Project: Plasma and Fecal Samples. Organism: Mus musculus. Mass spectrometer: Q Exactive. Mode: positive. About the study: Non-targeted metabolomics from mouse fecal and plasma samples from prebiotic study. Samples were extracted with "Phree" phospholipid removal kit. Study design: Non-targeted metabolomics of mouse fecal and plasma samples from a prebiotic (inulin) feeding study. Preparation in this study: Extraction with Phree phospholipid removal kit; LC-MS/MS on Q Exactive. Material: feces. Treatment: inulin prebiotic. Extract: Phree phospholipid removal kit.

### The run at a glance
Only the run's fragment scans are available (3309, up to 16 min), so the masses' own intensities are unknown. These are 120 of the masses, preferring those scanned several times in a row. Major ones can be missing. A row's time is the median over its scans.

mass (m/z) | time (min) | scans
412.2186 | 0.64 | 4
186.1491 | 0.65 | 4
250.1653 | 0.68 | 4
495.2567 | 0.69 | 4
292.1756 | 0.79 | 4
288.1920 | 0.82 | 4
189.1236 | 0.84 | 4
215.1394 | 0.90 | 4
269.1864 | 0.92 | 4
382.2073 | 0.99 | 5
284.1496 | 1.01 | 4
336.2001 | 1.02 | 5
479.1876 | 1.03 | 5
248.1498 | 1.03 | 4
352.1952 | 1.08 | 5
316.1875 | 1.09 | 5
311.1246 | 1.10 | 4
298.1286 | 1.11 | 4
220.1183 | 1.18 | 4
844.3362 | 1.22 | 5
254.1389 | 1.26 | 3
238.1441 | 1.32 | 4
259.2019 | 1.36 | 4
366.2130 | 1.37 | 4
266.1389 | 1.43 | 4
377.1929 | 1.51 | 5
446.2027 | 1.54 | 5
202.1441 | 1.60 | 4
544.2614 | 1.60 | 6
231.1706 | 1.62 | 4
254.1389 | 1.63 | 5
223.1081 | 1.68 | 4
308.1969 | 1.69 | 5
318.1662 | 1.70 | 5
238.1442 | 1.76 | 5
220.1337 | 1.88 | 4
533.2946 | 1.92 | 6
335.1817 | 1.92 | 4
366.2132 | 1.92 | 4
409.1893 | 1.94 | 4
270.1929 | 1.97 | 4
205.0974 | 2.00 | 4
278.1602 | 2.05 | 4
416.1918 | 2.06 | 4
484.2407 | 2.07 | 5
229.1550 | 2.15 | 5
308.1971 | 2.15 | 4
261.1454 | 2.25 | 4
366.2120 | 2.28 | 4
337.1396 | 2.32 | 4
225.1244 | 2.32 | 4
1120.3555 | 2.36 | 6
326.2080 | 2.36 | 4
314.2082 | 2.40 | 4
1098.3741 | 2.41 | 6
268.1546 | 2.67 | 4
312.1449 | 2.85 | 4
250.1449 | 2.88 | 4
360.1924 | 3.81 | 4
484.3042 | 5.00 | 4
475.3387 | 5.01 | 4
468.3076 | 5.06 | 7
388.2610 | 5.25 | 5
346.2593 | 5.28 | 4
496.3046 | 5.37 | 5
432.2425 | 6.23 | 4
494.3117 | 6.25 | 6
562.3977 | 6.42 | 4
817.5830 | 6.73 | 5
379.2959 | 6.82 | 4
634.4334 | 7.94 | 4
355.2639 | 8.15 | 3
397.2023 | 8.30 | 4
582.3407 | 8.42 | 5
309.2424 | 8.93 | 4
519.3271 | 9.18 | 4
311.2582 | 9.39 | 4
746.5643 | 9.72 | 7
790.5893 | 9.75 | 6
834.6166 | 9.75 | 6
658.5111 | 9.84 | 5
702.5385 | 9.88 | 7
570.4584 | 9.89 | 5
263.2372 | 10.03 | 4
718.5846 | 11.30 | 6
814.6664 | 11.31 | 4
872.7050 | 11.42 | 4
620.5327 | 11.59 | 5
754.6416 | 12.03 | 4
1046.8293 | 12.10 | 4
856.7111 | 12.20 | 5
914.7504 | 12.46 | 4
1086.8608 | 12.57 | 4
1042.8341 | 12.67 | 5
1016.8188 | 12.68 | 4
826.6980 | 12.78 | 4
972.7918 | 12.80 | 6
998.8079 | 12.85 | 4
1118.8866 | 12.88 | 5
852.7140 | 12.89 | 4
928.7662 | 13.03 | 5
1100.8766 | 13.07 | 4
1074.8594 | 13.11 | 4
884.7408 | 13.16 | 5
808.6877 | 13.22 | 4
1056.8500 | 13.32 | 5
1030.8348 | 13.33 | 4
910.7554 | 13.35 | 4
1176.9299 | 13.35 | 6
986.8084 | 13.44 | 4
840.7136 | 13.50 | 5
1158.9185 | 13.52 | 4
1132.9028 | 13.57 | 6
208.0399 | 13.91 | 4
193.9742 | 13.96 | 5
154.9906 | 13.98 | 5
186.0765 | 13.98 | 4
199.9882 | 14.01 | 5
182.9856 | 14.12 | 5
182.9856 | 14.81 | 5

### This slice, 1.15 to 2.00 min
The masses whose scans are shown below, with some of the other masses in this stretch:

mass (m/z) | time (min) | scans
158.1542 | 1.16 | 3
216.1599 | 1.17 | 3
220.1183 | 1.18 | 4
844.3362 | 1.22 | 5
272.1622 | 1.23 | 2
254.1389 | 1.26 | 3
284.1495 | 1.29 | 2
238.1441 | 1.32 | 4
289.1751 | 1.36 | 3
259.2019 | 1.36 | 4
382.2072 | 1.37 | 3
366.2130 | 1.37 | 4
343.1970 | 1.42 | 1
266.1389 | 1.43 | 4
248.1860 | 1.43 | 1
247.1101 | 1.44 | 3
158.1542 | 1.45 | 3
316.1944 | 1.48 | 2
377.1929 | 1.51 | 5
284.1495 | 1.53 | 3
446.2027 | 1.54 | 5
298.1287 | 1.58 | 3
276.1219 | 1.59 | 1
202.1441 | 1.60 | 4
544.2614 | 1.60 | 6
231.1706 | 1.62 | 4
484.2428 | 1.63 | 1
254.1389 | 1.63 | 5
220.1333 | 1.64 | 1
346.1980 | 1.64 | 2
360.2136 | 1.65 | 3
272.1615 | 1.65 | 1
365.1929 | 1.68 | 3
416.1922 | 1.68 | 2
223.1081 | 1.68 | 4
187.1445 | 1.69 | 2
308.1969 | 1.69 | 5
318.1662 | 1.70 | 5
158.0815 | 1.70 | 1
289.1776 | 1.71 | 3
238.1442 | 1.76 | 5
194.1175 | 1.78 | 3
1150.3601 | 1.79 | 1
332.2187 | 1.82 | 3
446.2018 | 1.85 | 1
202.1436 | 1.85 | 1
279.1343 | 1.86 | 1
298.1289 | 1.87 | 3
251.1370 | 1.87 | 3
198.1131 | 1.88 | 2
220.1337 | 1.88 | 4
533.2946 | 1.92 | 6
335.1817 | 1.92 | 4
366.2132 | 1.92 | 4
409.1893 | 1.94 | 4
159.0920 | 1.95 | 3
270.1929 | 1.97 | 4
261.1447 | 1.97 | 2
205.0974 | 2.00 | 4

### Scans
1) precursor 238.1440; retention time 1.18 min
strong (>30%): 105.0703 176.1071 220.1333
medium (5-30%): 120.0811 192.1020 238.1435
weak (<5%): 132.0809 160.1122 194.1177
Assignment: Level 3: related to the [M+H]+ ion of a known compound, OCC(O)CNCC(O)c1ccccc1, with +C2H2 (+26.0157 Da). That gives C13H19NO3 ([M+H]+). Most simply C2H2 more (two carbons and a double bond), position undetermined. The link is tentative.
Peaks:
  105.0703: C8H9+
  120.0811: C8H10N+
  132.0809: C9H10N+
  160.1122: C11H14N+
  176.1071: C11H14NO+
  194.1177: C11H16NO2+
  220.1333: C13H18NO2+
  238.1435: C13H20NO3+ (precursor)

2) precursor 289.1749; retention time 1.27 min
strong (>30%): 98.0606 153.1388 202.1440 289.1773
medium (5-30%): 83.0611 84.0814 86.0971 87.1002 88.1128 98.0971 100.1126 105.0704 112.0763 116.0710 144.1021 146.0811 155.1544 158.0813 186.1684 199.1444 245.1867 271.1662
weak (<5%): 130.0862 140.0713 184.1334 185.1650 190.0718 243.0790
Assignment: Formula candidates: C13H25N2O5+ 0.74. If right, neutral C13H24N2O5, [M+H]+. Under C13H25N2O5+: assigned product ions: 271.1662 C13H23N2O4+, 245.1867 C12H25N2O3+, 202.1440 C10H20NO3+, 199.1444 C10H19N2O2+, 190.0718 C7H12NO5+, 185.1650 C10H21N2O+, 184.1334 C10H18NO2+, 158.0813 C7H12NO3+, 155.1544 C9H19N2+, 153.1388 C9H17N2+, 146.0811 C6H12NO3+, 144.1021 C7H14NO2+, 140.0713 C7H10NO2+, 130.0862 C6H12NO2+, 116.0710 C5H10NO2+, 112.0763 C6H10NO+, 105.0704 C8H9+, 100.1126 C6H14N+, 98.0971 C6H12N+, 98.0606 C5H8NO+, 88.1128 C5H14N+, 86.0971 C5H12N+, 84.0814 C5H10N+, 83.0611 C4H7N2+.

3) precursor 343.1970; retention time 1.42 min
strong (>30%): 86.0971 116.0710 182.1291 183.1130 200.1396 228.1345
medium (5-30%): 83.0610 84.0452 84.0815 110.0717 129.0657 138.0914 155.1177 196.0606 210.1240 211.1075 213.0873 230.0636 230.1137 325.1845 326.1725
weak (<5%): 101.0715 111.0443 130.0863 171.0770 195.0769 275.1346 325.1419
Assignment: C15H27N4O5+; most likely C15H26N4O5 as [M+H]+. No structure assigned.
Peaks:
  83.0610: C4H7N2+
  84.0452: C4H6NO+
  84.0815: C5H10N+
  86.0971: C5H12N+
  101.0715: C4H9N2O+
  110.0717: C5H8N3+
  111.0443: C6H7O2+
  116.0710: C5H10NO2+
  129.0657: C5H9N2O2+
  138.0914: C8H12NO+
  155.1177: C8H15N2O+
  182.1291: C9H16N3O+
  183.1130: C9H15N2O2+
  195.0769: C9H11N2O3+
  196.0606: C9H10NO4+
  200.1396: C9H18N3O2+
  210.1240: C10H16N3O2+
  211.1075: C10H15N2O3+
  213.0873: C9H13N2O4+
  228.1345: C10H18N3O3+
  230.1137: C9H16N3O4+
  275.1346: C10H19N4O5+
  326.1725: C15H24N3O5+

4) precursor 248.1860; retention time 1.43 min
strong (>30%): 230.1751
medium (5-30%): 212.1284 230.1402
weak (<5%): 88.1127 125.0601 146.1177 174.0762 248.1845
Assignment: C12H26NO4+; most likely C12H25NO4 as [M+H]+. No structure assigned.
Peaks:
  146.1177: C7H16NO2+
  230.1751: C12H24NO3+
  248.1845: C12H26NO4+ (precursor)
Chance of each structure for C12H25NO4 [M+H]+:
  2-hexyl-6-(hydroxymethyl)piperidine-3,4,5-triol, CCCCCCC1NC(CO)C(O)C(O)C1O, p=22%
  1-hexyl-2-(hydroxymethyl)piperidine-3,4,5-triol, CCCCCCN1CC(O)C(O)C(O)C1CO, p=11%
  2-hexyl-2-(hydroxymethyl)piperidine-3,4,5-triol, CCCCCCC1(CO)NCC(O)C(O)C1O, p=8%
  other, p=59%

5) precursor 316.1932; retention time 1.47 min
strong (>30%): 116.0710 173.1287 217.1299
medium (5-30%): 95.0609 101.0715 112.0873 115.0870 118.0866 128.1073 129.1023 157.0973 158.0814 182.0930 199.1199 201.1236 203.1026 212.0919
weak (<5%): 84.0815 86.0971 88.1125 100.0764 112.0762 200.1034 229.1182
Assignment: Small ions: 158.0814 C7H12NO3+, 128.1073 C7H14NO+, 118.0866 C5H12NO2+, 116.0710 C5H10NO2+, 115.0870 C5H11N2O+, 112.0873 C5H10N3+, 101.0715 C4H9N2O+, 95.0609 C5H7N2+.

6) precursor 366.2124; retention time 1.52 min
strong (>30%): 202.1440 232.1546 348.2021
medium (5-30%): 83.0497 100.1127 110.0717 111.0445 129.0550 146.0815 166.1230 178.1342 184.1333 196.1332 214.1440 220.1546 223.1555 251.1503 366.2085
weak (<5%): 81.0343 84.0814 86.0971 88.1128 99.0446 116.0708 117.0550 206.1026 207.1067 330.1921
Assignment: Formula C16H31NO8 ([M+H]+), rings plus double bonds: 2. No structure assigned.
Peaks:
  83.0497: C5H7O+
  84.0814: C5H10N+
  86.0971: C5H12N+
  88.1128: C5H14N+
  99.0446: C5H7O2+
  100.1127: C6H14N+
  111.0445: C6H7O2+
  117.0550: C5H9O3+
  129.0550: C6H9O3+
  146.0815: C6H12NO3+
  166.1230: C10H16NO+
  184.1333: C10H18NO2+
  196.1332: C11H18NO2+
  202.1440: C10H20NO3+
  214.1440: C11H20NO3+
  220.1546: C10H22NO4+
  223.1555: C10H23O5+
  232.1546: C11H22NO4+
  251.1503: C11H23O6+
  330.1921: C16H28NO6+
  348.2021: C16H30NO7+

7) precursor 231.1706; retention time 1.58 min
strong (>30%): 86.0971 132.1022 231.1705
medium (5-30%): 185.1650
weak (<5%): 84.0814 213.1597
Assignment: C11H23N2O3+; most likely C11H22N2O3 as [M+H]+. No structure assigned.
Peaks:
  86.0971: C5H12N+
  132.1022: C6H14NO2+
  185.1650: C10H21N2O+
  231.1705: C11H23N2O3+ (precursor)

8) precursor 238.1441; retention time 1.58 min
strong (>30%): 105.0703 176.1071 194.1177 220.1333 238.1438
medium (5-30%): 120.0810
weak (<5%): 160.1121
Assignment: C13H20NO3+; most likely C13H19NO3 as [M+H]+. No structure assigned.
Peaks:
  105.0703: C8H9+
  120.0810: C8H10N+
  176.1071: C11H14NO+
  194.1177: C11H16NO2+
  220.1333: C13H18NO2+
  238.1438: C13H20NO3+ (precursor)

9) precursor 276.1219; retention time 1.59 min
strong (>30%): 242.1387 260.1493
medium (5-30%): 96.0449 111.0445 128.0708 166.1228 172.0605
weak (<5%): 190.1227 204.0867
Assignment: Ion formula probably C13H19NNaO4+. This scan alone may not settle the call. Much of the strong signal is not assigned to this ion.

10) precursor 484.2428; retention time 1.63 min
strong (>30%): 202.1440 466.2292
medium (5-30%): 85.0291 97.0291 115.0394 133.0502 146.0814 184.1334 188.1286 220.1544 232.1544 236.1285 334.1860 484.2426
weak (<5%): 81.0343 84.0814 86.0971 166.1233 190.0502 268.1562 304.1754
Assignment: Small ions: 146.0814 C6H12NO3+, 115.0394 C5H7O3+, 97.0291 C5H5O2+, 85.0291 C4H5O2+.

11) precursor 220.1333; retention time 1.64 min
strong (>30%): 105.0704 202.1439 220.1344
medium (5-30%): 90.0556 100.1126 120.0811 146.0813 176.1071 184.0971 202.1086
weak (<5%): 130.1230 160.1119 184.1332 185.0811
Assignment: C13H18NO2+; most likely C13H17NO2 as [M+H]+. No structure assigned. This scan alone may not settle the call.
Peaks:
  90.0556: C3H8NO2+
  100.1126: C6H14N+
  105.0704: C8H9+
  120.0811: C8H10N+
  176.1071: C11H14NO+
  220.1344: C13H18NO2+ (precursor)

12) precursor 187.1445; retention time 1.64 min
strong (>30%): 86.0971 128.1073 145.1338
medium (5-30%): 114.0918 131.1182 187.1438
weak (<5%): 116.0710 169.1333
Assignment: Level 2: N-(5-acetamidopentyl)acetamide | C9H18N2O2 | [M+H]+ | CC(=O)NCCCCCNC(C)=O.
Peaks:
  86.0971: C5H12N+
  114.0918: C6H12NO+ from *CCCCNC(C)=O
  128.1073: C7H14NO+ from *CCCCCNC(C)=O
  131.1182: C6H15N2O+
  145.1338: C7H17N2O+
  169.1333: C9H17N2O+
  187.1438: C9H19N2O2+ (precursor)

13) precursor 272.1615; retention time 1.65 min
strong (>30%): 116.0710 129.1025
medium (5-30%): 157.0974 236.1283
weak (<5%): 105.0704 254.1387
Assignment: Ion formula probably C12H22N3O4+.
Peaks:
  105.0704: C8H9+
  116.0710: C5H10NO2+
  129.1025: C6H13N2O+
  157.0974: C7H13N2O2+

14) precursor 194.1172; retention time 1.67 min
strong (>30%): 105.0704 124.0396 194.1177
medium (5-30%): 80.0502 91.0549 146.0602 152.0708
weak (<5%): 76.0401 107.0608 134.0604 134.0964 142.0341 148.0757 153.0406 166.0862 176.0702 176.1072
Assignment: C11H16NO2+; most likely C11H15NO2 as [M+H]+. No structure assigned.
Peaks:
  80.0502: C5H6N+
  91.0549: C7H7+
  105.0704: C8H9+
  124.0396: C6H6NO2+
  134.0604: C8H8NO+
  146.0602: C9H8NO+
  152.0708: C8H10NO2+
  166.0862: C9H12NO2+
  176.1072: C11H14NO+
  194.1177: C11H16NO2+ (precursor)

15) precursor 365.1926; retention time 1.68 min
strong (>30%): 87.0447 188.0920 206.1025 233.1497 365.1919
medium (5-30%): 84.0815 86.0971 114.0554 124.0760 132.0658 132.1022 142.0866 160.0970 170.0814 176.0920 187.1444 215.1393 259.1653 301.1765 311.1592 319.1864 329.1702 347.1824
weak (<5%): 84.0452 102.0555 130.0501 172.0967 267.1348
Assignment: C15H29N2O8+; most likely C15H28N2O8 as [M+H]+. No structure assigned.
Peaks:
  84.0815: C5H10N+
  86.0971: C5H12N+
  87.0447: C4H7O2+
  102.0555: C4H8NO2+
  114.0554: C5H8NO2+
  124.0760: C7H10NO+
  132.0658: C5H10NO3+
  132.1022: C6H14NO2+
  142.0866: C7H12NO2+
  160.0970: C7H14NO3+
  170.0814: C8H12NO3+
  172.0967: C8H14NO3+
  176.0920: C7H14NO4+
  187.1444: C9H19N2O2+
  188.0920: C8H14NO4+
  206.1025: C8H16NO5+
  215.1393: C10H19N2O3+
  233.1497: C10H21N2O4+
  259.1653: C12H23N2O4+
  301.1765: C14H25N2O5+
  319.1864: C14H27N2O6+
  329.1702: C15H25N2O6+
  347.1824: C15H27N2O7+
  365.1919: C15H29N2O8+ (precursor)

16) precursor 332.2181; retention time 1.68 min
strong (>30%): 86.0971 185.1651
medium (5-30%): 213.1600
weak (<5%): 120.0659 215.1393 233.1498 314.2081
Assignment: [M+H]+ of C15H29N3O5; a weak lead is Leu-Val-Thr, CC(C)CC(N)C(=O)NC(C(=O)NC(C(=O)O)C(C)O)C(C)C or something close to it.
Peaks:
  86.0971: C5H12N+
  185.1651: C10H21N2O+
  213.1600: C11H21N2O2+
  215.1393: C10H19N2O3+
  314.2081: C15H28N3O4+
Chance of each structure for C15H29N3O5 [M+H]+:
  Leu-Val-Thr, CC(C)CC(N)C(=O)NC(C(=O)NC(C(=O)O)C(C)O)C(C)C, p=9%
  Val-Leu-Thr, CC(C)CC(NC(=O)C(N)C(C)C)C(=O)NC(C(=O)O)C(C)O, p=5%
  Ile-Val-Thr, CCC(C)C(N)C(=O)NC(C(=O)NC(C(=O)O)C(C)O)C(C)C, p=4%
  other, p=82%

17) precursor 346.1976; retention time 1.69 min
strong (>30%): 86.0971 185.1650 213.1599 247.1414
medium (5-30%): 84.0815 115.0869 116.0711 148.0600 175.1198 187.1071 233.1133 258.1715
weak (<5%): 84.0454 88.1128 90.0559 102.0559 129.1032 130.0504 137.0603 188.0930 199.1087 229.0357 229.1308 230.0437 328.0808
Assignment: C15H28N3O6+; most likely C15H27N3O6 as [M+H]+. No structure assigned. This scan alone may not settle the call.
Peaks:
  84.0454: C4H6NO+
  84.0815: C5H10N+
  86.0971: C5H12N+
  115.0869: C5H11N2O+
  116.0711: C5H10NO2+
  130.0504: C5H8NO3+
  148.0600: C5H10NO4+
  185.1650: C10H21N2O+
  188.0930: C8H14NO4+
  213.1599: C11H21N2O2+
  233.1133: C9H17N2O5+
  258.1715: C13H24NO4+

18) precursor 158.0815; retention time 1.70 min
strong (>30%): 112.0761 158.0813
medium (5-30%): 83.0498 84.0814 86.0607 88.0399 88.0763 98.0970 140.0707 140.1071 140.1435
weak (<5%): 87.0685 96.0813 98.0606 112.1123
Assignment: Composition C7H12NO3+; not identified further.
Peaks:
  83.0498: C5H7O+
  84.0814: C5H10N+
  86.0607: C4H8NO+
  88.0399: C3H6NO2+
  88.0763: C4H10NO+
  112.0761: C6H10NO+
  140.0707: C7H10NO2+
  158.0813: C7H12NO3+ (precursor)

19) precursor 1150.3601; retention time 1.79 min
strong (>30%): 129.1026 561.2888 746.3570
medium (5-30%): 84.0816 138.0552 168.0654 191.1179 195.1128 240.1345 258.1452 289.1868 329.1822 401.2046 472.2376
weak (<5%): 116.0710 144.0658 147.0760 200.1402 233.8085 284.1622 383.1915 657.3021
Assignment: [M+H]+ of C40H65N9O26P2; a weak lead is CC(=O)NC1C(OP(=O)(O)OP(=O)(O)OCC2OC(n3ccc(O)nc3=O)C(O)C2O)OC(CO)C(O)C1OC(C)C(=O)NC(C)C(=O)NC(CCC(=O)NC(CCCCN)C(=O)NC(C)C(=O)NC(C)C(=O)O)C(=O)O or something close to it.
Peaks:
  84.0816: C5H10N+
  129.1026: C6H13N2O+
  144.0658: C6H10NO3+
  200.1402: C9H18N3O2+

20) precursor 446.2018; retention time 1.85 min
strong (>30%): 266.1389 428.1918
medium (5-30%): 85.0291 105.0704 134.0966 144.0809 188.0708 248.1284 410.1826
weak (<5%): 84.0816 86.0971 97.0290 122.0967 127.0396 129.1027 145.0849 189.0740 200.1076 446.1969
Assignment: Composition C20H32NO10+; not identified further. Class: Organooxygen compounds.
Peaks:
  85.0291: C4H5O2+
  105.0704: C8H9+
  134.0966: C9H12N+
  144.0809: C10H10N+
  188.0708: C11H10NO2+
  200.1076: C13H14NO+
  248.1284: C14H18NO3+
  266.1389: C14H20NO4+
  410.1826: C20H28NO8+
  428.1918: C20H30NO9+

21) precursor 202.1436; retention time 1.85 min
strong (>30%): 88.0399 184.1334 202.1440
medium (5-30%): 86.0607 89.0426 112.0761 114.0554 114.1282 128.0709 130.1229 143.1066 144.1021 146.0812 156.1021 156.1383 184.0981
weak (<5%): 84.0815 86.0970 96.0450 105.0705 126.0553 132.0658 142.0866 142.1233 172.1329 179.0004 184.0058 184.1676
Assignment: Composition C10H20NO3+; not identified further.
Peaks:
  84.0815: C5H10N+
  86.0607: C4H8NO+
  86.0970: C5H12N+
  88.0399: C3H6NO2+
  96.0450: C5H6NO+
  105.0705: C8H9+
  112.0761: C6H10NO+
  114.0554: C5H8NO2+
  114.1282: C7H16N+
  128.0709: C6H10NO2+
  130.1229: C7H16NO+
  132.0658: C5H10NO3+
  142.0866: C7H12NO2+
  142.1233: C8H16NO+
  143.1066: C8H15O2+
  144.1021: C7H14NO2+
  146.0812: C6H12NO3+
  156.1021: C8H14NO2+
  156.1383: C9H18NO+
  172.1329: C9H18NO2+
  184.1334: C10H18NO2+
  202.1440: C10H20NO3+ (precursor)

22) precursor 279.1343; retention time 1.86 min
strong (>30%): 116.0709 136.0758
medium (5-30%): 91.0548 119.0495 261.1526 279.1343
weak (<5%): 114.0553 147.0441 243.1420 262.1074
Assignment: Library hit: tyrosyl-proline; C14H18N2O4; [M+H]+; NC(Cc1ccc(O)cc1)C(=O)N1CCCC1C(=O)O. Isomers are not excluded.
Peaks:
  91.0548: C7H7+ benzyl/tropylium
  114.0553: C5H8NO2+ from *N1CCCC1C(=O)O
  116.0709: C5H10NO2+ from *N1CCCC1C(=O)O
  119.0495: C8H7O+
  136.0758: C8H10NO+ tyrosine immonium
  147.0441: C9H7O2+
  262.1074: C14H16NO4+
  279.1343: C14H19N2O4+ (precursor)

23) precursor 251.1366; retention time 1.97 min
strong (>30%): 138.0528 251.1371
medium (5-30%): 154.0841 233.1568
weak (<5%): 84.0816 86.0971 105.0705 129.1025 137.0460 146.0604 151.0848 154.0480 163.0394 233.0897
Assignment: C11H20N2NaO3+; most likely C11H20N2O3 as [M+Na]+. No structure assigned.
Peaks:
  84.0816: C5H10N+
  86.0971: C5H12N+
  105.0705: C8H9+
  138.0528: C5H9NNaO2+
  146.0604: C9H8NO+
  154.0480: C5H9NNaO3+
  154.0841: C6H13NNaO2+
  251.1371: C11H20N2NaO3+ (precursor)
Chance of each structure for C11H20N2O3 [M+Na]+:
  Leucylproline, CC(C)CC(N)C(=O)N1CCCC1C(=O)O, p=14%
  H-Ile-Pro-OH, CCC(C)C(N)C(=O)N1CCCC1C(=O)O, p=8%
  Pro-ile, CCC(C)C(NC(=O)C1CCCN1)C(=O)O, p=6%
  other, p=72%

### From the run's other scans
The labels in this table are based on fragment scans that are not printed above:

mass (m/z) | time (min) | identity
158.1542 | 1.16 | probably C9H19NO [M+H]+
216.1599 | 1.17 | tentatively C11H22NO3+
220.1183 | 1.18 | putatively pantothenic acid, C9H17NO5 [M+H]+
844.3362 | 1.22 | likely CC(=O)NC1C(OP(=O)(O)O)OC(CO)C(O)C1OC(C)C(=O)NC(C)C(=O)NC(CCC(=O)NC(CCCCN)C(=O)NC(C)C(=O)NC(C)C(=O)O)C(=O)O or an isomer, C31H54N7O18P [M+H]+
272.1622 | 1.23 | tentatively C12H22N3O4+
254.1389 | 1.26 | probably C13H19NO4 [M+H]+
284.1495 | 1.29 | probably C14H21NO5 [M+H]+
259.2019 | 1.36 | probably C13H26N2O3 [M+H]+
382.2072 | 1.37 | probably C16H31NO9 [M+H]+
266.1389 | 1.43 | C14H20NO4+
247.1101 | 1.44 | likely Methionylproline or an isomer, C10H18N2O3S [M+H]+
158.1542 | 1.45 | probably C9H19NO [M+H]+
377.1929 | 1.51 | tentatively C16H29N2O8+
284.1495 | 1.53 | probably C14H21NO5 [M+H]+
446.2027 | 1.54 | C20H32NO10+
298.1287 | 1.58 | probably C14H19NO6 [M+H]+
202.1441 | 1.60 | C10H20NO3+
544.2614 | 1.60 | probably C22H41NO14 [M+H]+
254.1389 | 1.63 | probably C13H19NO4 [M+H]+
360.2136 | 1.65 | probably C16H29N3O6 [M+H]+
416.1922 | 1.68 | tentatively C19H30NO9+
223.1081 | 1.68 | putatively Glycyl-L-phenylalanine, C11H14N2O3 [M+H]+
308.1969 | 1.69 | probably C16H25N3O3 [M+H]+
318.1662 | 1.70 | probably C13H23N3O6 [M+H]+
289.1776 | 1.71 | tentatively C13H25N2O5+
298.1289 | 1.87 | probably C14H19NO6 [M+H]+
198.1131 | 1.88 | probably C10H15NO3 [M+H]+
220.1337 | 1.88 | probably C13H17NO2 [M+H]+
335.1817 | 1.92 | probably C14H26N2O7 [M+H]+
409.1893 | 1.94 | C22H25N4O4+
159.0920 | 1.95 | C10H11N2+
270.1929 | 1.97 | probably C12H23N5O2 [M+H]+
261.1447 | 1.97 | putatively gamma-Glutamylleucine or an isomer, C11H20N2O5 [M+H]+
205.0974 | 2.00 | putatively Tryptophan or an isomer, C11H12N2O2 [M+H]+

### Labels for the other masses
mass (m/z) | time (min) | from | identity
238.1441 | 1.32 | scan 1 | probably C13H19NO3 [M+H]+
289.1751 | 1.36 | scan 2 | no label
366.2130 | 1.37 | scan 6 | probably C16H31NO8 [M+H]+
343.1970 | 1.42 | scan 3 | probably C15H26N4O5 [M+H]+
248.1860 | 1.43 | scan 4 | probably C12H25NO4 [M+H]+
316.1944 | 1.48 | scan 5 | no label
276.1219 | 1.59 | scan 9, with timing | probably [M+Na]+ of the molecule that gives 254.1389 (C13H19NO4)
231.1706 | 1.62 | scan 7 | probably C11H22N2O3 [M+H]+
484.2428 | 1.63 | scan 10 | no label
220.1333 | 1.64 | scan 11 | probably C13H17NO2 [M+H]+
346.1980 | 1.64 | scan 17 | probably C15H27N3O6 [M+H]+
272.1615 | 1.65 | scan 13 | tentatively C12H22N3O4+
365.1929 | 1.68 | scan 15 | probably C15H28N2O8 [M+H]+
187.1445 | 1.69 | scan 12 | putatively N-(5-acetamidopentyl)acetamide, C9H18N2O2 [M+H]+
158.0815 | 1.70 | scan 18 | C7H12NO3+
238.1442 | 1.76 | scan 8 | probably C13H19NO3 [M+H]+
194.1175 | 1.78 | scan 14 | probably C11H15NO2 [M+H]+
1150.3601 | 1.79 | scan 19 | tentatively CC(=O)NC1C(OP(=O)(O)OP(=O)(O)OCC2OC(n3ccc(O)nc3=O)C(O)C2O)OC(CO)C(O)C1OC(C)C(=O)NC(C)C(=O)NC(CCC(=O)NC(CCCCN)C(=O)NC(C)C(=O)NC(C)C(=O)O)C(=O)O or an isomer, C40H65N9O26P2 [M+H]+
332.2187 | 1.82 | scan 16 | tentatively Leu-Val-Thr or an isomer, C15H29N3O5 [M+H]+
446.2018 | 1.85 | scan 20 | C20H32NO10+
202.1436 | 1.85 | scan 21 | C10H20NO3+
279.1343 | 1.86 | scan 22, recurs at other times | putatively tyrosyl-proline, C14H18N2O4 [M+H]+ (perhaps background, or a peak's tail)
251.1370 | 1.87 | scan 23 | probably C11H20N2O3 [M+Na]+
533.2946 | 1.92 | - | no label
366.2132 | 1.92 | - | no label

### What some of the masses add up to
- At 1.63 min, 2 masses probably come from one molecule, C13H19NO4: 254.1389 [M+H]+ and 276.1219 [M+Na]+.